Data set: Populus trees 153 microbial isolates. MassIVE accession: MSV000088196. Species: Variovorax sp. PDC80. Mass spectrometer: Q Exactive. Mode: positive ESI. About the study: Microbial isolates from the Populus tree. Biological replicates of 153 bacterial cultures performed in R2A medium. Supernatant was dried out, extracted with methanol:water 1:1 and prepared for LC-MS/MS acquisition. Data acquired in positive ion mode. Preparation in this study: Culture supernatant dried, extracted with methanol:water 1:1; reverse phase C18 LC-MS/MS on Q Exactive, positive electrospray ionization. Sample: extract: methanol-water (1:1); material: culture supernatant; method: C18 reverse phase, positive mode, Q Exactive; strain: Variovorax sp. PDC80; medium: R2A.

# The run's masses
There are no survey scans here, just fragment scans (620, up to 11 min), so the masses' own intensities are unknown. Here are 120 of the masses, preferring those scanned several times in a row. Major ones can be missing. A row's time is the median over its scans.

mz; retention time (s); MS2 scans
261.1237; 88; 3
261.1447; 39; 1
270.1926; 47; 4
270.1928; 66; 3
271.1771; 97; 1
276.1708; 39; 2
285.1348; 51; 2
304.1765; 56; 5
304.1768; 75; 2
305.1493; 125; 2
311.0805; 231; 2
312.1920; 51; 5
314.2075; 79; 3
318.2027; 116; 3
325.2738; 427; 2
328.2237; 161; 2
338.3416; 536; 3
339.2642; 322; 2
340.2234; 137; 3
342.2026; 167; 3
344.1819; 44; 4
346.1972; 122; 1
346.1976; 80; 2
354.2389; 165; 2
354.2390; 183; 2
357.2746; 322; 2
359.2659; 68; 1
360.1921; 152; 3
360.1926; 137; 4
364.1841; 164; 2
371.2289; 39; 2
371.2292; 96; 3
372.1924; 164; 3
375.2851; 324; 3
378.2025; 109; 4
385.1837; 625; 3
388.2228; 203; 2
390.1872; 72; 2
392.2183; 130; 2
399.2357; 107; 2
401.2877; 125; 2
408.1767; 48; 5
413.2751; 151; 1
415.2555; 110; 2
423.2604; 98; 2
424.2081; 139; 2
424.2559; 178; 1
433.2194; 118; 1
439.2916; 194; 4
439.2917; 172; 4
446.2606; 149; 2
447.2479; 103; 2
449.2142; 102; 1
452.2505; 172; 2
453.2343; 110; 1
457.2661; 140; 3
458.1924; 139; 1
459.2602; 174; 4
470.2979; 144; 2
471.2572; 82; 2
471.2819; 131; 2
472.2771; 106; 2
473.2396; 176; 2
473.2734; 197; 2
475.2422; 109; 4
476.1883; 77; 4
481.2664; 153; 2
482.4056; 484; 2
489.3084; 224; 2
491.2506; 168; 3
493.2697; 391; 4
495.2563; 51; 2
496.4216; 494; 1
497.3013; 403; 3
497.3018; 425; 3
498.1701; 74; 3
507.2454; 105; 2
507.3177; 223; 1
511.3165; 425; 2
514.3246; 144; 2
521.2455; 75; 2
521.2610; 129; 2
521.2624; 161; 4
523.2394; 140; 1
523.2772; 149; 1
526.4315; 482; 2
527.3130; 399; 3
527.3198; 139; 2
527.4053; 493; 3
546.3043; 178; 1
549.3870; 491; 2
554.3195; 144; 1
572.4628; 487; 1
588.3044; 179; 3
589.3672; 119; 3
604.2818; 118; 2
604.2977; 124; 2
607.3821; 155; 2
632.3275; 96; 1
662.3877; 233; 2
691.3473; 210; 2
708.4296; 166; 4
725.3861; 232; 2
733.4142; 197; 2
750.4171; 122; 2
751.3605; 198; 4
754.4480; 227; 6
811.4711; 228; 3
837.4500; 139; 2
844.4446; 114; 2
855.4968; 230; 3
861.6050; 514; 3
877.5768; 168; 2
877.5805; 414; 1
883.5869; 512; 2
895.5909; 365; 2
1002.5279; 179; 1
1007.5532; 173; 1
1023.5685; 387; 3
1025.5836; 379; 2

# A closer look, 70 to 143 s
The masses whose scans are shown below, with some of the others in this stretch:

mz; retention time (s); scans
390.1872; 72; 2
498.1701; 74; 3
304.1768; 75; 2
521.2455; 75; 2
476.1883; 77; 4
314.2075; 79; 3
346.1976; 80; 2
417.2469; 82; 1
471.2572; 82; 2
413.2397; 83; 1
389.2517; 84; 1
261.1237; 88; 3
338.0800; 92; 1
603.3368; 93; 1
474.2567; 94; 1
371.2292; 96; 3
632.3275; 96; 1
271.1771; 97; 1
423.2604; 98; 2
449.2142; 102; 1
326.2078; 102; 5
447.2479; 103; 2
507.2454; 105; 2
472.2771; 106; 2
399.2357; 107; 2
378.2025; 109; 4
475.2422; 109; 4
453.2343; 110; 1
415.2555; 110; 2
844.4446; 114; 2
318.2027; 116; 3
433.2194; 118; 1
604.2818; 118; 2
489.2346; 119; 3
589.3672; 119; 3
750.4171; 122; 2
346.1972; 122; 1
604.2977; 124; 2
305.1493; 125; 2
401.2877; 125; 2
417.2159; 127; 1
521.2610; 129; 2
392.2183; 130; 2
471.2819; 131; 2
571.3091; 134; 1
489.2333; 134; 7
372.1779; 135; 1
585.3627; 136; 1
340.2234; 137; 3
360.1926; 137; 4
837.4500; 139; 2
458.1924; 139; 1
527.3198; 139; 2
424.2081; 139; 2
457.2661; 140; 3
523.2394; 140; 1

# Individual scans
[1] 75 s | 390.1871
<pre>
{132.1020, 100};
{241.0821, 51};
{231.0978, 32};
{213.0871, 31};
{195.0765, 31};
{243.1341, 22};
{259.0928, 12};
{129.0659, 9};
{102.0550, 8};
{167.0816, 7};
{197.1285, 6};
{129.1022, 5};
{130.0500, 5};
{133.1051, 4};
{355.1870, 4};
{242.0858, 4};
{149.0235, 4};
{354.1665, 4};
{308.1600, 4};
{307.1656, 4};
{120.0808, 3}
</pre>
[M+H]+ of C16H27N3O8; a weak lead is Glu-Ile-Glu, CCC(C)C(NC(=O)C(N)CCC(=O)O)C(=O)NC(CCC(=O)O)C(=O)O or something close to it.
Peaks:
  m/z 259.0928 C10H15N2O6+
  m/z 243.1341 C11H19N2O4+
  m/z 241.0821 C10H13N2O5+
  m/z 231.0978 C9H15N2O5+
  m/z 213.0871 C9H13N2O4+
  m/z 197.1285 C10H17N2O2+
  m/z 195.0765 C9H11N2O3+
  m/z 167.0816 C8H11N2O2+
  m/z 132.1020 C6H14NO2+
  m/z 130.0500 C5H8NO3+
  m/z 129.0659 C5H9N2O2+
  m/z 102.0550 C4H8NO2+

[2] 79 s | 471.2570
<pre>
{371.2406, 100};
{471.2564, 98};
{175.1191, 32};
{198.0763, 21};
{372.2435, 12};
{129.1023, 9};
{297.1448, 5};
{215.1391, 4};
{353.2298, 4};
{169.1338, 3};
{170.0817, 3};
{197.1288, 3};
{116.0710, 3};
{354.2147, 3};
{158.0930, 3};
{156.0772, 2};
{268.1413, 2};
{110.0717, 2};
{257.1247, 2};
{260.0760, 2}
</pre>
Ion formula probably C20H35N6O7+.
Peaks:
  m/z 471.2564 C20H35N6O7+ (precursor)
  m/z 371.2406 C16H31N6O4+
  m/z 297.1448 C14H21N2O5+
  m/z 215.1391 C10H19N2O3+
  m/z 198.0763 C9H12NO4+
  m/z 175.1191 C6H15N4O2+

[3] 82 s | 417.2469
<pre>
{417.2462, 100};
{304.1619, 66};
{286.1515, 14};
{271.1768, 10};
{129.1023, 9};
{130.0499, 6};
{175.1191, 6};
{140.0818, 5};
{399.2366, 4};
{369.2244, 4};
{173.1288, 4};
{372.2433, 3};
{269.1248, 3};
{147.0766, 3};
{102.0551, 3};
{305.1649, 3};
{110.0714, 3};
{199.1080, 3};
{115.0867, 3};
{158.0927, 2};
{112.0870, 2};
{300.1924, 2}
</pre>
Ion formula probably C17H33N6O6+.
Peaks:
  m/z 417.2462 C17H33N6O6+ (precursor)
  m/z 399.2366 C17H31N6O5+ (H2O lost)
  m/z 369.2244 C16H29N6O4+ (CH4O2 lost)
  m/z 304.1619 C11H22N5O5+
  m/z 286.1515 C11H20N5O4+
  m/z 271.1768 C12H23N4O3+
  m/z 269.1248 C11H17N4O4+
  m/z 199.1080 C9H15N2O3+
  m/z 175.1191 C6H15N4O2+
  m/z 173.1288 C8H17N2O2+
  m/z 147.0766 C5H11N2O3+
  m/z 140.0818 C6H10N3O+
  m/z 130.0499 C5H8NO3+
  m/z 115.0867 C5H11N2O+
  m/z 110.0714 C5H8N3+
  m/z 102.0551 C4H8NO2+

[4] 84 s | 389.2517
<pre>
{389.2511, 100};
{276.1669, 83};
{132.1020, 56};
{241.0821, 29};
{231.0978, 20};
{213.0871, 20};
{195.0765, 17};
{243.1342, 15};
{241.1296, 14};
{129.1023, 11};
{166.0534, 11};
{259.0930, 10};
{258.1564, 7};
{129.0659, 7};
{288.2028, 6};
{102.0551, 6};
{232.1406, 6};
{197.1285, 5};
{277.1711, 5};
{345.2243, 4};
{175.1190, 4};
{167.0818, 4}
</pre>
Likely formula C16H32N6O5 ([M+H]+, ion C16H33N6O5+). Likely class: Polypeptides.
Peaks:
  m/z 389.2511 C16H33N6O5+ (precursor)
  m/z 345.2243 C14H29N6O4+ (C2H4O lost)
  m/z 288.2028 C12H26N5O3+
  m/z 276.1669 C10H22N5O4+
  m/z 258.1564 C10H20N5O3+
  m/z 243.1342 C11H19N2O4+
  m/z 241.1296 C10H17N4O3+
  m/z 232.1406 C8H18N5O3+
  m/z 231.0978 C9H15N2O5+
  m/z 213.0871 C9H13N2O4+
  m/z 197.1285 C10H17N2O2+
  m/z 195.0765 C9H11N2O3+
  m/z 175.1190 C6H15N4O2+
  m/z 167.0818 C8H11N2O2+
  m/z 166.0534 C11H6N2+•
  m/z 132.1020 C6H14NO2+
  m/z 129.0659 C5H9N2O2+
  m/z 102.0551 C4H8NO2+

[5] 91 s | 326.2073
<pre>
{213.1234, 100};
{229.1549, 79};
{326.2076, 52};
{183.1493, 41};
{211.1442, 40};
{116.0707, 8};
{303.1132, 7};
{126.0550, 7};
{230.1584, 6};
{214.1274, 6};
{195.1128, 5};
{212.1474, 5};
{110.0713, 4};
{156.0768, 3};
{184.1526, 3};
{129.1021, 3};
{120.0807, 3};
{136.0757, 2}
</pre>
Likely formula C16H27N3O4 ([M+H]+, ion C16H28N3O4+).
Peaks:
  m/z 326.2076 C16H28N3O4+ (precursor)
  m/z 229.1549 C11H21N2O3+ (C5H7NO lost)
  m/z 213.1234 C10H17N2O3+
  m/z 211.1442 C11H19N2O2+
  m/z 195.1128 C10H15N2O2+
  m/z 183.1493 C10H19N2O+
  m/z 126.0550 C6H8NO2+
  m/z 116.0707 C5H10NO2+
Structure candidates for C16H27N3O4 [M+H]+, most likely first:
  Pro-Ile-Pro, CCC(C)C(NC(=O)C1CCCN1)C(=O)N1CCCC1C(=O)O (0.20)
  Pro-Pro-Ile, CCC(C)C(NC(=O)C1CCCN1C(=O)C1CCCN1)C(=O)O (0.11)
  Pro-Leu-Pro, CC(C)CC(NC(=O)C1CCCN1)C(=O)N1CCCC1C(=O)O (0.08)
  Pro-Pro-Leu, CC(C)CC(NC(=O)C1CCCN1C(=O)C1CCCN1)C(=O)O (0.05)
  none of these (0.56)

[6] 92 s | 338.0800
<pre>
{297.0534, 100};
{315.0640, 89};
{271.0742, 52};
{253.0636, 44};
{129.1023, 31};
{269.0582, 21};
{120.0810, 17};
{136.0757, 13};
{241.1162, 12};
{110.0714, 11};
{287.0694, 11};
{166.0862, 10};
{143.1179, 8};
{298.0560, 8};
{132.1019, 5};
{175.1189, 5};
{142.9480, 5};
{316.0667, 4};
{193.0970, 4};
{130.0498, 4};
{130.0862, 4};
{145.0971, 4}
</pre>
By mass alone: 136.0757 C8H10NO+, 132.1019 C6H14NO2+, 120.0810 C8H10N+, 110.0714 C5H8N3+. Commonly read as 120.0810 (phenylalanine immonium), though other structures fit.

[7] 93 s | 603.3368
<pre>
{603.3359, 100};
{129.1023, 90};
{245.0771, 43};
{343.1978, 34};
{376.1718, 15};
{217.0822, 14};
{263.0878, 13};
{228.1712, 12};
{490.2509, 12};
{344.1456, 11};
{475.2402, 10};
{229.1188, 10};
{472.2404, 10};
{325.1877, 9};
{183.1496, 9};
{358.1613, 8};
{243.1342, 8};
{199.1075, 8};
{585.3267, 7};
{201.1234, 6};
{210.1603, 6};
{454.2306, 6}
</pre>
Likely formula C26H46N6O10 ([M+H]+, ion C26H47N6O10+).
Peaks:
  m/z 603.3359 C26H47N6O10+ (precursor)
  m/z 585.3267 C26H45N6O9+ (H2O lost)
  m/z 490.2509 C20H36N5O9+
  m/z 475.2402 C20H35N4O9+
  m/z 472.2404 C20H34N5O8+
  m/z 454.2306 C20H32N5O7+
  m/z 376.1718 C15H26N3O8+
  m/z 358.1613 C15H24N3O7+
  m/z 344.1456 C14H22N3O7+
  m/z 325.1877 C15H25N4O4+
  m/z 263.0878 C9H15N2O7+
  m/z 245.0771 C9H13N2O6+
  m/z 243.1342 C11H19N2O4+
  m/z 229.1188 C10H17N2O4+
  m/z 228.1712 C11H22N3O2+
  m/z 217.0822 C8H13N2O5+
  m/z 210.1603 C11H20N3O+
  m/z 201.1234 C9H17N2O3+
  m/z 199.1075 C9H15N2O3+
  m/z 183.1496 C10H19N2O+

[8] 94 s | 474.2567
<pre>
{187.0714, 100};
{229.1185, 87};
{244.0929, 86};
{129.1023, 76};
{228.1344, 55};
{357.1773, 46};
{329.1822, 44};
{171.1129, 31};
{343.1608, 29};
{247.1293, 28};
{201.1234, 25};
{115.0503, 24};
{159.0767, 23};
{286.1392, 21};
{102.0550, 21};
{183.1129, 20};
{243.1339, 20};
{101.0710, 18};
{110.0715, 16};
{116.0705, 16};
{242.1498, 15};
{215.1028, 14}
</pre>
Ion formula probably C20H36N5O8+.
Peaks:
  m/z 357.1773 C15H25N4O6+
  m/z 343.1608 C14H23N4O6+
  m/z 329.1822 C14H25N4O5+
  m/z 286.1392 C12H20N3O5+
  m/z 247.1293 C10H19N2O5+
  m/z 244.0929 C9H14N3O5+
  m/z 243.1339 C11H19N2O4+
  m/z 242.1498 C11H20N3O3+
  m/z 229.1185 C10H17N2O4+
  m/z 228.1344 C10H18N3O3+
  m/z 215.1028 C9H15N2O4+
  m/z 201.1234 C9H17N2O3+
  m/z 187.0714 C7H11N2O4+
  m/z 183.1129 C9H15N2O2+
  m/z 171.1129 C8H15N2O2+
  m/z 159.0767 C6H11N2O3+
  m/z 116.0705 C5H10NO2+
  m/z 115.0503 C4H7N2O2+
  m/z 110.0715 C5H8N3+
  m/z 102.0550 C4H8NO2+
  m/z 101.0710 C4H9N2O+

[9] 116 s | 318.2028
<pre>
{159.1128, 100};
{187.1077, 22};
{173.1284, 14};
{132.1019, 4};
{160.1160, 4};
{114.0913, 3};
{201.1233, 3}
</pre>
Likely formula C14H27N3O5 ([M+H]+, ion C14H28N3O5+). Likely class: Carboxylic acids and derivatives.
Peaks:
  m/z 187.1077 C8H15N2O3+
  m/z 173.1284 C8H17N2O2+
  m/z 159.1128 C7H15N2O2+
  m/z 132.1019 C6H14NO2+
Structure candidates for C14H27N3O5 [M+H]+, most likely first:
  Ser-Val-Leu, CC(C)CC(NC(=O)C(NC(=O)C(N)CO)C(C)C)C(=O)O (0.25)
  Ser-Val-Ile, CCC(C)C(NC(=O)C(NC(=O)C(N)CO)C(C)C)C(=O)O (0.12)
  none of these (0.63)

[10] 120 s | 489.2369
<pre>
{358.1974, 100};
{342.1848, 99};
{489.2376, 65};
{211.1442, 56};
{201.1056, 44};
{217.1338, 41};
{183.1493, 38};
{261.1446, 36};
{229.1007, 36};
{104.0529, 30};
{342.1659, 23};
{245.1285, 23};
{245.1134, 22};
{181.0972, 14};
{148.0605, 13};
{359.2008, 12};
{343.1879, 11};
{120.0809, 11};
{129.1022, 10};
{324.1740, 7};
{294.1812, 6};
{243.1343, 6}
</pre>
Ion formula probably C21H37N4O7S+.
Peaks:
  m/z 489.2376 C21H37N4O7S+ (precursor)
  m/z 358.1974 C16H28N3O6+
  m/z 342.1848 C16H28N3O3S+
  m/z 342.1659 C15H24N3O6+
  m/z 324.1740 C16H26N3O2S+
  m/z 294.1812 C15H24N3O3+
  m/z 261.1446 C11H21N2O5+
  m/z 245.1285 C14H17N2O2+
  m/z 245.1134 C10H17N2O5+
  m/z 243.1343 C11H19N2O4+
  m/z 217.1338 C13H17N2O+
  m/z 211.1442 C11H19N2O2+
  m/z 201.1056 C9H17N2OS+
  m/z 183.1493 C10H19N2O+
  m/z 181.0972 C9H13N2O2+
  m/z 148.0605 C5H10NO4+
  m/z 120.0809 C8H10N+
  m/z 104.0529 C4H10NS+

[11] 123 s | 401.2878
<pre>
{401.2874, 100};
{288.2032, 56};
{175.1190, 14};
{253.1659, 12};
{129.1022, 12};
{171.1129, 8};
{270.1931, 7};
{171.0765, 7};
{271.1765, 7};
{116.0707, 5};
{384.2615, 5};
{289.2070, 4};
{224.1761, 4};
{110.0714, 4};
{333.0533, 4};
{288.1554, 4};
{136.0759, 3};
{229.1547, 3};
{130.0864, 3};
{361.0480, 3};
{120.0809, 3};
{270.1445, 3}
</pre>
[M+H]+ of C18H36N6O4; probably IIR, CCC(C)C(N)C(=O)NC(C(=O)NC(CCCN=C(N)N)C(=O)O)C(C)CC or a near isomer.
Peaks:
  m/z 401.2874 C18H37N6O4+ (precursor)
  m/z 384.2615 C18H34N5O4+ (NH3 lost)
  m/z 288.2032 C12H26N5O3+
  m/z 271.1765 C12H23N4O3+
  m/z 270.1931 C12H24N5O2+
  m/z 270.1445 C12H20N3O4+
  m/z 253.1659 C12H21N4O2+
  m/z 229.1547 C11H21N2O3+
  m/z 224.1761 C12H22N3O+
  m/z 175.1190 C6H15N4O2+
  m/z 171.1129 C8H15N2O2+
  m/z 171.0765 C7H11N2O3+
  m/z 136.0759 C8H10NO+
  m/z 130.0864 C6H12NO2+
  m/z 120.0809 C8H10N+
  m/z 116.0707 C5H10NO2+
  m/z 110.0714 C5H8N3+

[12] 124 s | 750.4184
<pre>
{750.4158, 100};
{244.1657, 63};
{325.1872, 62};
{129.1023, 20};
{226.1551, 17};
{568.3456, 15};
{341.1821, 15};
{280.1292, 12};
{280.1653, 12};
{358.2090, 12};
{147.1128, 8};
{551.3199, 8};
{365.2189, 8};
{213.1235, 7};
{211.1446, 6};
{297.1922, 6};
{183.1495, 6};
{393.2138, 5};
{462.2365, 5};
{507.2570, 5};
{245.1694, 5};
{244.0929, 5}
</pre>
Ion formula probably C34H56N9O10+.
Peaks:
  m/z 750.4158 C34H56N9O10+ (precursor)
  m/z 568.3456 C26H46N7O7+
  m/z 507.2570 C23H35N6O7+
  m/z 280.1653 C14H22N3O3+
  m/z 280.1292 C13H18N3O4+
  m/z 244.1657 C11H22N3O3+
  m/z 244.0929 C9H14N3O5+
  m/z 226.1551 C11H20N3O2+
  m/z 213.1235 C10H17N2O3+
  m/z 211.1446 C11H19N2O2+
  m/z 183.1495 C10H19N2O+
  m/z 147.1128 C6H15N2O2+

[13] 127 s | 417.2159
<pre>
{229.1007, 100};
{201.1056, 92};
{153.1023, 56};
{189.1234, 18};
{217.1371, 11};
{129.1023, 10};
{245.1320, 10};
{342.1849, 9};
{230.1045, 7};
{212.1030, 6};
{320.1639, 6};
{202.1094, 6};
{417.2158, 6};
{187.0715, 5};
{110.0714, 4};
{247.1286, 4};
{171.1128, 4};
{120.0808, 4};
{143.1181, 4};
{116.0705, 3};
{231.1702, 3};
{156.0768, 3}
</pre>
Likely formula C18H32N4O5S ([M+H]+, ion C18H33N4O5S+).
Peaks:
  m/z 417.2158 C18H33N4O5S+ (precursor)
  m/z 342.1849 C16H28N3O3S+ (C2H5NO2 lost)
  m/z 320.1639 C13H26N3O4S+ (C5H7NO lost)
  m/z 245.1320 C11H21N2O2S+
  m/z 217.1371 C10H21N2OS+
  m/z 212.1030 C9H14N3O3+
  m/z 201.1056 C9H17N2OS+
  m/z 189.1234 C8H17N2O3+
  m/z 187.0715 C7H11N2O4+
  m/z 153.1023 C8H13N2O+
  m/z 110.0714 C5H8N3+

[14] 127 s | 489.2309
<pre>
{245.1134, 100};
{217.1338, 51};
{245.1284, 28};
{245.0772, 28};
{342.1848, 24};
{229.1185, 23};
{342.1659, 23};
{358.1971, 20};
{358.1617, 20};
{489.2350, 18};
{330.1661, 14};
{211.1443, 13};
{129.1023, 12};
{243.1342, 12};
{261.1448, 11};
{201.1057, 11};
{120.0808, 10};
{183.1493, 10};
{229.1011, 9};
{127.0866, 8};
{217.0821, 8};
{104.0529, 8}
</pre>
By mass alone: 127.0866 C6H11N2O+, 120.0808 C8H10N+.

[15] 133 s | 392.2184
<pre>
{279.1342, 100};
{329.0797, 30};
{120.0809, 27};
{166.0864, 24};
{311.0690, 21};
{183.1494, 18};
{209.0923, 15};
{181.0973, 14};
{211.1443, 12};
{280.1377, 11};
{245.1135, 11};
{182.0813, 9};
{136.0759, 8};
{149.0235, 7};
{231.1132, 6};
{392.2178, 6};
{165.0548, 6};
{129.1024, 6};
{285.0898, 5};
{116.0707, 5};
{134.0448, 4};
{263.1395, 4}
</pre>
[M+H]+ of C20H29N3O5; a weak lead is Ile-Pro-Tyr, CCC(C)C(N)C(=O)N1CCCC1C(=O)NC(Cc1ccc(O)cc1)C(=O)O or something close to it.
Peaks:
  m/z 392.2178 C20H30N3O5+ (precursor)
  m/z 279.1342 C14H19N2O4+
  m/z 245.1135 C10H17N2O5+
  m/z 231.1132 C13H15N2O2+
  m/z 211.1443 C11H19N2O2+
  m/z 209.0923 C10H13N2O3+
  m/z 183.1494 C10H19N2O+
  m/z 182.0813 C9H12NO3+
  m/z 181.0973 C9H13N2O2+
  m/z 166.0864 C9H12NO2+
  m/z 165.0548 C9H9O3+
  m/z 149.0235 C8H5O3+
  m/z 136.0759 C8H10NO+
  m/z 120.0809 C8H10N+
  m/z 116.0707 C5H10NO2+

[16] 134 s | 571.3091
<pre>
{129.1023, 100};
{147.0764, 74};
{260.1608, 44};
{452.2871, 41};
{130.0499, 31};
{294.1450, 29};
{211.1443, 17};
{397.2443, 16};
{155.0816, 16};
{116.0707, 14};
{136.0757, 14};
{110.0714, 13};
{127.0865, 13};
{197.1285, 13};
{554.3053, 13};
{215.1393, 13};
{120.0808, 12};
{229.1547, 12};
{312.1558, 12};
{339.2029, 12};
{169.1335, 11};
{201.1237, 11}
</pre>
Likely formula C25H42N6O9 ([M+H]+, ion C25H43N6O9+).
Peaks:
  m/z 554.3053 C25H42N6O8+•
  m/z 312.1558 C14H22N3O5+
  m/z 294.1450 C14H20N3O4+
  m/z 260.1608 C11H22N3O4+
  m/z 229.1547 C11H21N2O3+
  m/z 215.1393 C10H19N2O3+
  m/z 211.1443 C11H19N2O2+
  m/z 201.1237 C9H17N2O3+
  m/z 197.1285 C10H17N2O2+
  m/z 169.1335 C9H17N2O+
  m/z 155.0816 C7H11N2O2+
  m/z 147.0764 C5H11N2O3+
  m/z 136.0757 C8H10NO+
  m/z 130.0499 C5H8NO3+
  m/z 127.0865 C6H11N2O+
  m/z 120.0808 C8H10N+
  m/z 116.0707 C5H10NO2+
  m/z 110.0714 C5H8N3+

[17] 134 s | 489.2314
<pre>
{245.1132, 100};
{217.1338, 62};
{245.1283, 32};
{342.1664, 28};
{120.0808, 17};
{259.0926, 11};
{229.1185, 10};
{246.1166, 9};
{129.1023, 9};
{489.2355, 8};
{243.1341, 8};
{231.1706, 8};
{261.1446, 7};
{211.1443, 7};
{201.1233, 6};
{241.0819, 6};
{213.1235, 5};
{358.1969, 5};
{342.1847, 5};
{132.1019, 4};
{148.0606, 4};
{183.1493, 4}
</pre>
By mass alone: 120.0808 C8H10N+. Commonly read as 120.0808 (phenylalanine immonium), though other structures fit.

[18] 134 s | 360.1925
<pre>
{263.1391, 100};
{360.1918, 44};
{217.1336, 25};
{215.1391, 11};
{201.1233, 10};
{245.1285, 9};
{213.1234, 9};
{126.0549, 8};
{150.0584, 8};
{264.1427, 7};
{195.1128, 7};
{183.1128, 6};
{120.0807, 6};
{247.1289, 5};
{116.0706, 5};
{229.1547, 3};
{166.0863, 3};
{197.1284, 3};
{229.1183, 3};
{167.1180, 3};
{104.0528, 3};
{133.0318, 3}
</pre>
[M+H]+ of C19H25N3O4; a weak lead is Pro-Pro-Phe, O=C(O)C(Cc1ccccc1)NC(=O)C1CCCN1C(=O)C1CCCN1 or something close to it.
Peaks:
  m/z 360.1918 C19H26N3O4+ (precursor)
  m/z 263.1391 C14H19N2O3+ (C5H7NO lost)
  m/z 245.1285 C14H17N2O2+
  m/z 217.1336 C13H17N2O+
  m/z 215.1391 C10H19N2O3+
  m/z 213.1234 C10H17N2O3+
  m/z 201.1233 C9H17N2O3+
  m/z 195.1128 C10H15N2O2+
  m/z 183.1128 C9H15N2O2+
  m/z 126.0549 C6H8NO2+
  m/z 120.0807 C8H10N+
  m/z 116.0706 C5H10NO2+

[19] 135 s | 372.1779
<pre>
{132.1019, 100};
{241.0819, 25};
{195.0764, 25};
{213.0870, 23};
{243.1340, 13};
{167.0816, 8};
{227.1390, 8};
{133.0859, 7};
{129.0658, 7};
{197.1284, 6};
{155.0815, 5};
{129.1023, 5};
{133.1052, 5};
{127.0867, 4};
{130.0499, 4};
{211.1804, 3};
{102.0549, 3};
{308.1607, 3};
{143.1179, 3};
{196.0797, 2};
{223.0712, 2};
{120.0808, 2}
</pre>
Likely formula C16H25N3O7 ([M+H]+, ion C16H26N3O7+).
Peaks:
  m/z 243.1340 C11H19N2O4+
  m/z 241.0819 C10H13N2O5+
  m/z 227.1390 C11H19N2O3+
  m/z 213.0870 C9H13N2O4+
  m/z 197.1284 C10H17N2O2+
  m/z 195.0764 C9H11N2O3+
  m/z 167.0816 C8H11N2O2+
  m/z 155.0815 C7H11N2O2+
  m/z 133.0859 C6H13O3+
  m/z 132.1019 C6H14NO2+
  m/z 130.0499 C5H8NO3+
  m/z 129.0658 C5H9N2O2+
  m/z 127.0867 C6H11N2O+
Structure candidates, most likely first:
  Glu-Glu-Ile, CCC(C)C(NC(=O)C(CCC(=O)O)NC(=O)C(N)CCC(=O)O)C(=O)O as [M+H-H2O]+ (0.05)
  Glu-Glu-Leu, CC(C)CC(NC(=O)C(CCC(=O)O)NC(=O)C(N)CCC(=O)O)C(=O)O as [M+H-H2O]+ (0.04)
  CCC(C)C(NC(=O)C(CCC(=O)O)NC(=O)C1CCC(=O)N1)C(=O)O as [M+H]+ (in silico) (0.04)
  none of these (0.87)

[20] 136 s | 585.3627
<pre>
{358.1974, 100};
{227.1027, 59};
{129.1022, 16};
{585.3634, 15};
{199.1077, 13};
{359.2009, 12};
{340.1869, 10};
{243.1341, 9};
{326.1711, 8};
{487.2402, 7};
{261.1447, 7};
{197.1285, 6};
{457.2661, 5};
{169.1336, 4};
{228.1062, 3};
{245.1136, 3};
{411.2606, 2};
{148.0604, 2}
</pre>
Ion formula probably C27H49N6O8+.
Peaks:
  m/z 585.3634 C27H49N6O8+ (precursor)
  m/z 457.2661 C21H37N4O7+
  m/z 358.1974 C16H28N3O6+
  m/z 340.1869 C16H26N3O5+
  m/z 326.1711 C15H24N3O5+
  m/z 261.1447 C11H21N2O5+
  m/z 243.1341 C11H19N2O4+
  m/z 227.1027 C10H15N2O4+
  m/z 199.1077 C9H15N2O3+
  m/z 197.1285 C10H17N2O2+

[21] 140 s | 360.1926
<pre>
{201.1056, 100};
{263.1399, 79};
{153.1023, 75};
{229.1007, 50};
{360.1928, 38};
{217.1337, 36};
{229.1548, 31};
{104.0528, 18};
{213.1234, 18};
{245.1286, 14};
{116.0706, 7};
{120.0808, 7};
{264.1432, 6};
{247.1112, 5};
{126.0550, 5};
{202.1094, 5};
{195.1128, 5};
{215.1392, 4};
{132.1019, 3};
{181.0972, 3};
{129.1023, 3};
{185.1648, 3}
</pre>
The ion is C19H26N3O4+. This scan alone may not settle the call.
Peaks:
  m/z 360.1928 C19H26N3O4+ (precursor)
  m/z 263.1399 C14H19N2O3+ (C5H7NO lost)
  m/z 247.1112 C18H15O+
  m/z 245.1286 C14H17N2O2+
  m/z 229.1548 C11H21N2O3+
  m/z 229.1007 C18H13+
  m/z 217.1337 C13H17N2O+
  m/z 215.1392 C10H19N2O3+
  m/z 213.1234 C10H17N2O3+
  m/z 195.1128 C10H15N2O2+
  m/z 153.1023 C8H13N2O+
  m/z 126.0550 C6H8NO2+
  m/z 120.0808 C8H10N+
  m/z 116.0706 C5H10NO2+

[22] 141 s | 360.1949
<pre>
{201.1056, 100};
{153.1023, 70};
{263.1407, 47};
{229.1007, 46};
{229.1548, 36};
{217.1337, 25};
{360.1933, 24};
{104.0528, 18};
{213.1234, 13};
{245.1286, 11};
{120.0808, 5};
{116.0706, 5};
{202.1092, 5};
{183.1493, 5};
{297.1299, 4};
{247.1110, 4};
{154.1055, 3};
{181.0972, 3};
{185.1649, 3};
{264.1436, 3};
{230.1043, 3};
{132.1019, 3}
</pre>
Likely formula C16H29N3O4S ([M+H]+, ion C16H30N3O4S+).
Peaks:
  m/z 360.1933 C16H30N3O4S+ (precursor)
  m/z 247.1110 C10H19N2O3S+
  m/z 245.1286 C14H17N2O2+
  m/z 229.1548 C11H21N2O3+
  m/z 229.1007 C10H17N2O2S+
  m/z 217.1337 C13H17N2O+
  m/z 213.1234 C10H17N2O3+
  m/z 201.1056 C9H17N2OS+
  m/z 183.1493 C10H19N2O+
  m/z 153.1023 C8H13N2O+
  m/z 120.0808 C8H10N+
  m/z 116.0706 C5H10NO2+
  m/z 104.0528 C4H10NS+

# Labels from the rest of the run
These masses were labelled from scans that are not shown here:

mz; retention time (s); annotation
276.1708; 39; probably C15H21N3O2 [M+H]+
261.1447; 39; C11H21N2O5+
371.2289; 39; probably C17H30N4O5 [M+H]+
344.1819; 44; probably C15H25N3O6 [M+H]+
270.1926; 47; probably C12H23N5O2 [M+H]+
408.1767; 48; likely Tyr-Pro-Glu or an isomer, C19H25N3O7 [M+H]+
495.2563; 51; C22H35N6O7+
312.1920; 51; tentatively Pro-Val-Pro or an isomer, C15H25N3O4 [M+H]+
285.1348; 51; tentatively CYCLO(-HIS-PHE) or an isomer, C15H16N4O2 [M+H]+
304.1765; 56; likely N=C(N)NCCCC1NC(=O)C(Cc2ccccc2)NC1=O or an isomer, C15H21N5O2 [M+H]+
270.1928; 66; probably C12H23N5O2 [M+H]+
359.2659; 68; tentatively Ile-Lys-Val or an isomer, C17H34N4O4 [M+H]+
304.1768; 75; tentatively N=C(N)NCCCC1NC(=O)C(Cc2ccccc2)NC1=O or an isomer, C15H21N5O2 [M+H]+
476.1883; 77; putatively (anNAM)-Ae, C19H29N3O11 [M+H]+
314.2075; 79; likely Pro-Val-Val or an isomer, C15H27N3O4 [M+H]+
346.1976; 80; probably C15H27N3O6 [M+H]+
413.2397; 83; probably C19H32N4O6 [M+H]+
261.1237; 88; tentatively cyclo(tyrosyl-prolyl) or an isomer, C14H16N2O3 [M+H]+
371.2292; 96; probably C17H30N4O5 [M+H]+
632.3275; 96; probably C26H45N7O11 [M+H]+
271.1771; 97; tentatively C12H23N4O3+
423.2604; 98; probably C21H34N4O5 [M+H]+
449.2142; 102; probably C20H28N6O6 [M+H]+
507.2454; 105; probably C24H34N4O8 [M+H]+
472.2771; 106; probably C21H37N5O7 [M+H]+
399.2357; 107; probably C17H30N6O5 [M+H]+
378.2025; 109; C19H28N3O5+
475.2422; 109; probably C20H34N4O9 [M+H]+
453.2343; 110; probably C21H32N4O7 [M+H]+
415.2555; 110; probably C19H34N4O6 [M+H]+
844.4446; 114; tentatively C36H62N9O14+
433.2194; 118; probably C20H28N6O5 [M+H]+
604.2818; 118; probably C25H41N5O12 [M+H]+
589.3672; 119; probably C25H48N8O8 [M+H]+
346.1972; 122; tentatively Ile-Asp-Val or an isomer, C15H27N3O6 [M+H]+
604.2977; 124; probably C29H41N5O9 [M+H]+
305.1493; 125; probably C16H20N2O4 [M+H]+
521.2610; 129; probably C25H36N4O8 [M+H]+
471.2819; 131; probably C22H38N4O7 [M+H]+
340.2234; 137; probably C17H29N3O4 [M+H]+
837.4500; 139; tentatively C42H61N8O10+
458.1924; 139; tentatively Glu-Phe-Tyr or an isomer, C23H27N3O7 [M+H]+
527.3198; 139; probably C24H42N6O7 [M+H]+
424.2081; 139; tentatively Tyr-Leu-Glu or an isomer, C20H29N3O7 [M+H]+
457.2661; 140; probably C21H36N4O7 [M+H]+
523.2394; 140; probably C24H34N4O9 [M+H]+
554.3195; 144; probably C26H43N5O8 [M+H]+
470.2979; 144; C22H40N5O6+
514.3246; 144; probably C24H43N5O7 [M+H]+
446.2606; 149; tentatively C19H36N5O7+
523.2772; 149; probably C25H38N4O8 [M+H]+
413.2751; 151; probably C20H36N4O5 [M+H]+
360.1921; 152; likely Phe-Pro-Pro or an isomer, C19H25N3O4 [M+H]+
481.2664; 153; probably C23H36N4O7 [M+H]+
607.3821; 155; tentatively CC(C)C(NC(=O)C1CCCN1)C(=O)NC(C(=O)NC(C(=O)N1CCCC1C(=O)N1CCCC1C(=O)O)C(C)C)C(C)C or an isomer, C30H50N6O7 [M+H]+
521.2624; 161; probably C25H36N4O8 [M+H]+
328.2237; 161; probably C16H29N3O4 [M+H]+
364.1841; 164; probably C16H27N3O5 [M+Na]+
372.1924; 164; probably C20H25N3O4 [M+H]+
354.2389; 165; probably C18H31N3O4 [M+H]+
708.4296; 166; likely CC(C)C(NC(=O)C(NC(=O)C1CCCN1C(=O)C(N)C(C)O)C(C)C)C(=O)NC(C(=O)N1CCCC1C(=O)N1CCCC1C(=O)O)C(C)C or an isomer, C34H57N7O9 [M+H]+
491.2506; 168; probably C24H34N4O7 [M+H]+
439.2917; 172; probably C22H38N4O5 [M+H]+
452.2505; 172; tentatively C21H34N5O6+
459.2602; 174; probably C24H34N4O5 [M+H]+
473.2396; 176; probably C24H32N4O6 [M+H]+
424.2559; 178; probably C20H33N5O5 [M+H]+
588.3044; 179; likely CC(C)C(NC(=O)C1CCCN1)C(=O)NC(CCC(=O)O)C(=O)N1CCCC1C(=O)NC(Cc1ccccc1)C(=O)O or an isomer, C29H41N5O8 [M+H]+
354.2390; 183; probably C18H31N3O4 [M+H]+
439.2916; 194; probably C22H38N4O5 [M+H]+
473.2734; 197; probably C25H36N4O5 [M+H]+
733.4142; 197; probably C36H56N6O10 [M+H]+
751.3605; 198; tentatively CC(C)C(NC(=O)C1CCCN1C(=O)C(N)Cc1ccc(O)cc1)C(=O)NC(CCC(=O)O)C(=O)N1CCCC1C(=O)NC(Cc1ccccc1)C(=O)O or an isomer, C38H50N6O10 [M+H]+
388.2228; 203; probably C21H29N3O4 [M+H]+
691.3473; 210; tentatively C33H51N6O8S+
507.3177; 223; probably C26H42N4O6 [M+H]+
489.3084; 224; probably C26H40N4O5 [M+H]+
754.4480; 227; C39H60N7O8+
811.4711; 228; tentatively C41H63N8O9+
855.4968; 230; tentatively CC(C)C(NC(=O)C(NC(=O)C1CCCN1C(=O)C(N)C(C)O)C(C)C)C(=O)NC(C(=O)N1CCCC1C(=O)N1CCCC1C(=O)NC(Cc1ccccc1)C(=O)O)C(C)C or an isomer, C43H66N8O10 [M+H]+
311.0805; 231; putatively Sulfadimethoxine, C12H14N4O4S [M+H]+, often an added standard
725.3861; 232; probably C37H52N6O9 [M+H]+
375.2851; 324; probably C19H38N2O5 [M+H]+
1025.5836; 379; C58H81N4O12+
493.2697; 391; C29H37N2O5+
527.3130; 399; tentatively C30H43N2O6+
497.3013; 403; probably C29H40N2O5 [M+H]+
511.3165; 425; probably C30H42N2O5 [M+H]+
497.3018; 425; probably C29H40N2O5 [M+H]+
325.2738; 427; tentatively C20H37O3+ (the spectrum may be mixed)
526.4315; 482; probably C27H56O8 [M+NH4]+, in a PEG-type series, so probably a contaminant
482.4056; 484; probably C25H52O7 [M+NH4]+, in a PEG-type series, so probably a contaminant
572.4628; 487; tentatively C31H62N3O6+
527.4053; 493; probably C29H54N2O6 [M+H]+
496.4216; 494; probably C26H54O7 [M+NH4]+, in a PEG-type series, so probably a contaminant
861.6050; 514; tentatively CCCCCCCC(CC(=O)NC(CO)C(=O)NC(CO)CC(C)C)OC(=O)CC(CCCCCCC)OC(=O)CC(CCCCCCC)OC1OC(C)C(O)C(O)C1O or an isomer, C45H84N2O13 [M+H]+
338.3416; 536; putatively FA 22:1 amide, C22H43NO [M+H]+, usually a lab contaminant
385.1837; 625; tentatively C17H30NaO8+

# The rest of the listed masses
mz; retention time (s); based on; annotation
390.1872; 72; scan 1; tentatively Glu-Ile-Glu or an isomer, C16H27N3O8 [M+H]+
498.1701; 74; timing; probably [M+Na]+ of the molecule that gives 476.1883 (putatively (anNAM)-Ae)
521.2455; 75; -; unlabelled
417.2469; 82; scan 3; tentatively C17H33N6O6+
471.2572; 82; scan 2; tentatively C20H35N6O7+
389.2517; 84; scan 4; probably C16H32N6O5 [M+H]+
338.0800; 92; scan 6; unlabelled
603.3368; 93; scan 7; probably C26H46N6O10 [M+H]+
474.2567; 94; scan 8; tentatively C20H36N5O8+
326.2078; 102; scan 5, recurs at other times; probably C16H27N3O4 [M+H]+ (perhaps background, or a peak's tail)
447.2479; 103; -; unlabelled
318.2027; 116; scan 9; probably C14H27N3O5 [M+H]+
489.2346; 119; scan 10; tentatively C21H37N4O7S+
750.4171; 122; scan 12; tentatively C34H56N9O10+
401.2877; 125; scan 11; likely IIR or an isomer, C18H36N6O4 [M+H]+
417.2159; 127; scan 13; probably C18H32N4O5S [M+H]+
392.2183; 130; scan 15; tentatively Ile-Pro-Tyr or an isomer, C20H29N3O5 [M+H]+
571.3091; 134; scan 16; probably C25H42N6O9 [M+H]+
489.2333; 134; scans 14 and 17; unlabelled
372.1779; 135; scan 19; probably C16H25N3O7 [M+H]+
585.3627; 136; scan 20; tentatively C27H49N6O8+
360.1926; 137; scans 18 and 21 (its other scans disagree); tentatively Pro-Pro-Phe or an isomer, C19H25N3O4 [M+H]+
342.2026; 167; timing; probably [M+H]+ of the molecule that gives 364.1841 (C16H27N3O5)
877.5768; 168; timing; probably [2M+H]+ of the molecule that gives 439.2917 (C22H38N4O5)
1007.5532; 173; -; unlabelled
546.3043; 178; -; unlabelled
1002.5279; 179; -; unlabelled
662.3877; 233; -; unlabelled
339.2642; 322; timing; probably [M+H-2H2O]+ of the molecule that gives 375.2851 (C19H38N2O5)
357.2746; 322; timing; probably [M+H-H2O]+ of the molecule that gives 375.2851 (C19H38N2O5)
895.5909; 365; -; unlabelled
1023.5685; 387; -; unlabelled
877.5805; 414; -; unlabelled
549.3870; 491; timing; probably [M+Na]+ of the molecule that gives 527.4053 (C29H54N2O6)
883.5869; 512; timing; probably [M+Na]+ of the molecule that gives 861.6050 (C45H84N2O13)

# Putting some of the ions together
- At 77 s, 2 masses probably come from one molecule, putatively (anNAM)-Ae (C19H29N3O11): 476.1883 [M+H]+ and 498.1701 [M+Na]+.
- At 164 s, 2 masses probably come from one molecule, C16H27N3O5: 364.1841 [M+Na]+ and 342.2026 [M+H]+.
- At 172 s, 2 masses probably come from one molecule, C22H38N4O5: 439.2917 [M+H]+ and 877.5768 [2M+H]+.
- At 324 s, 3 masses probably come from one molecule, C19H38N2O5: 375.2851 [M+H]+, 357.2746 [M+H-H2O]+ and 339.2642 [M+H-2H2O]+.
- At 493 s, 2 masses probably come from one molecule, C29H54N2O6: 527.4053 [M+H]+ and 549.3870 [M+Na]+.
- At 514 s, 2 masses probably come from one molecule, tentatively CCCCCCCC(CC(=O)NC(CO)C(=O)NC(CO)CC(C)C)OC(=O)CC(CCCCCCC)OC(=O)CC(CCCCCCC)OC1OC(C)C(O)C(O)C1O or an isomer (C45H84N2O13): 861.6050 [M+H]+ and 883.5869 [M+Na]+.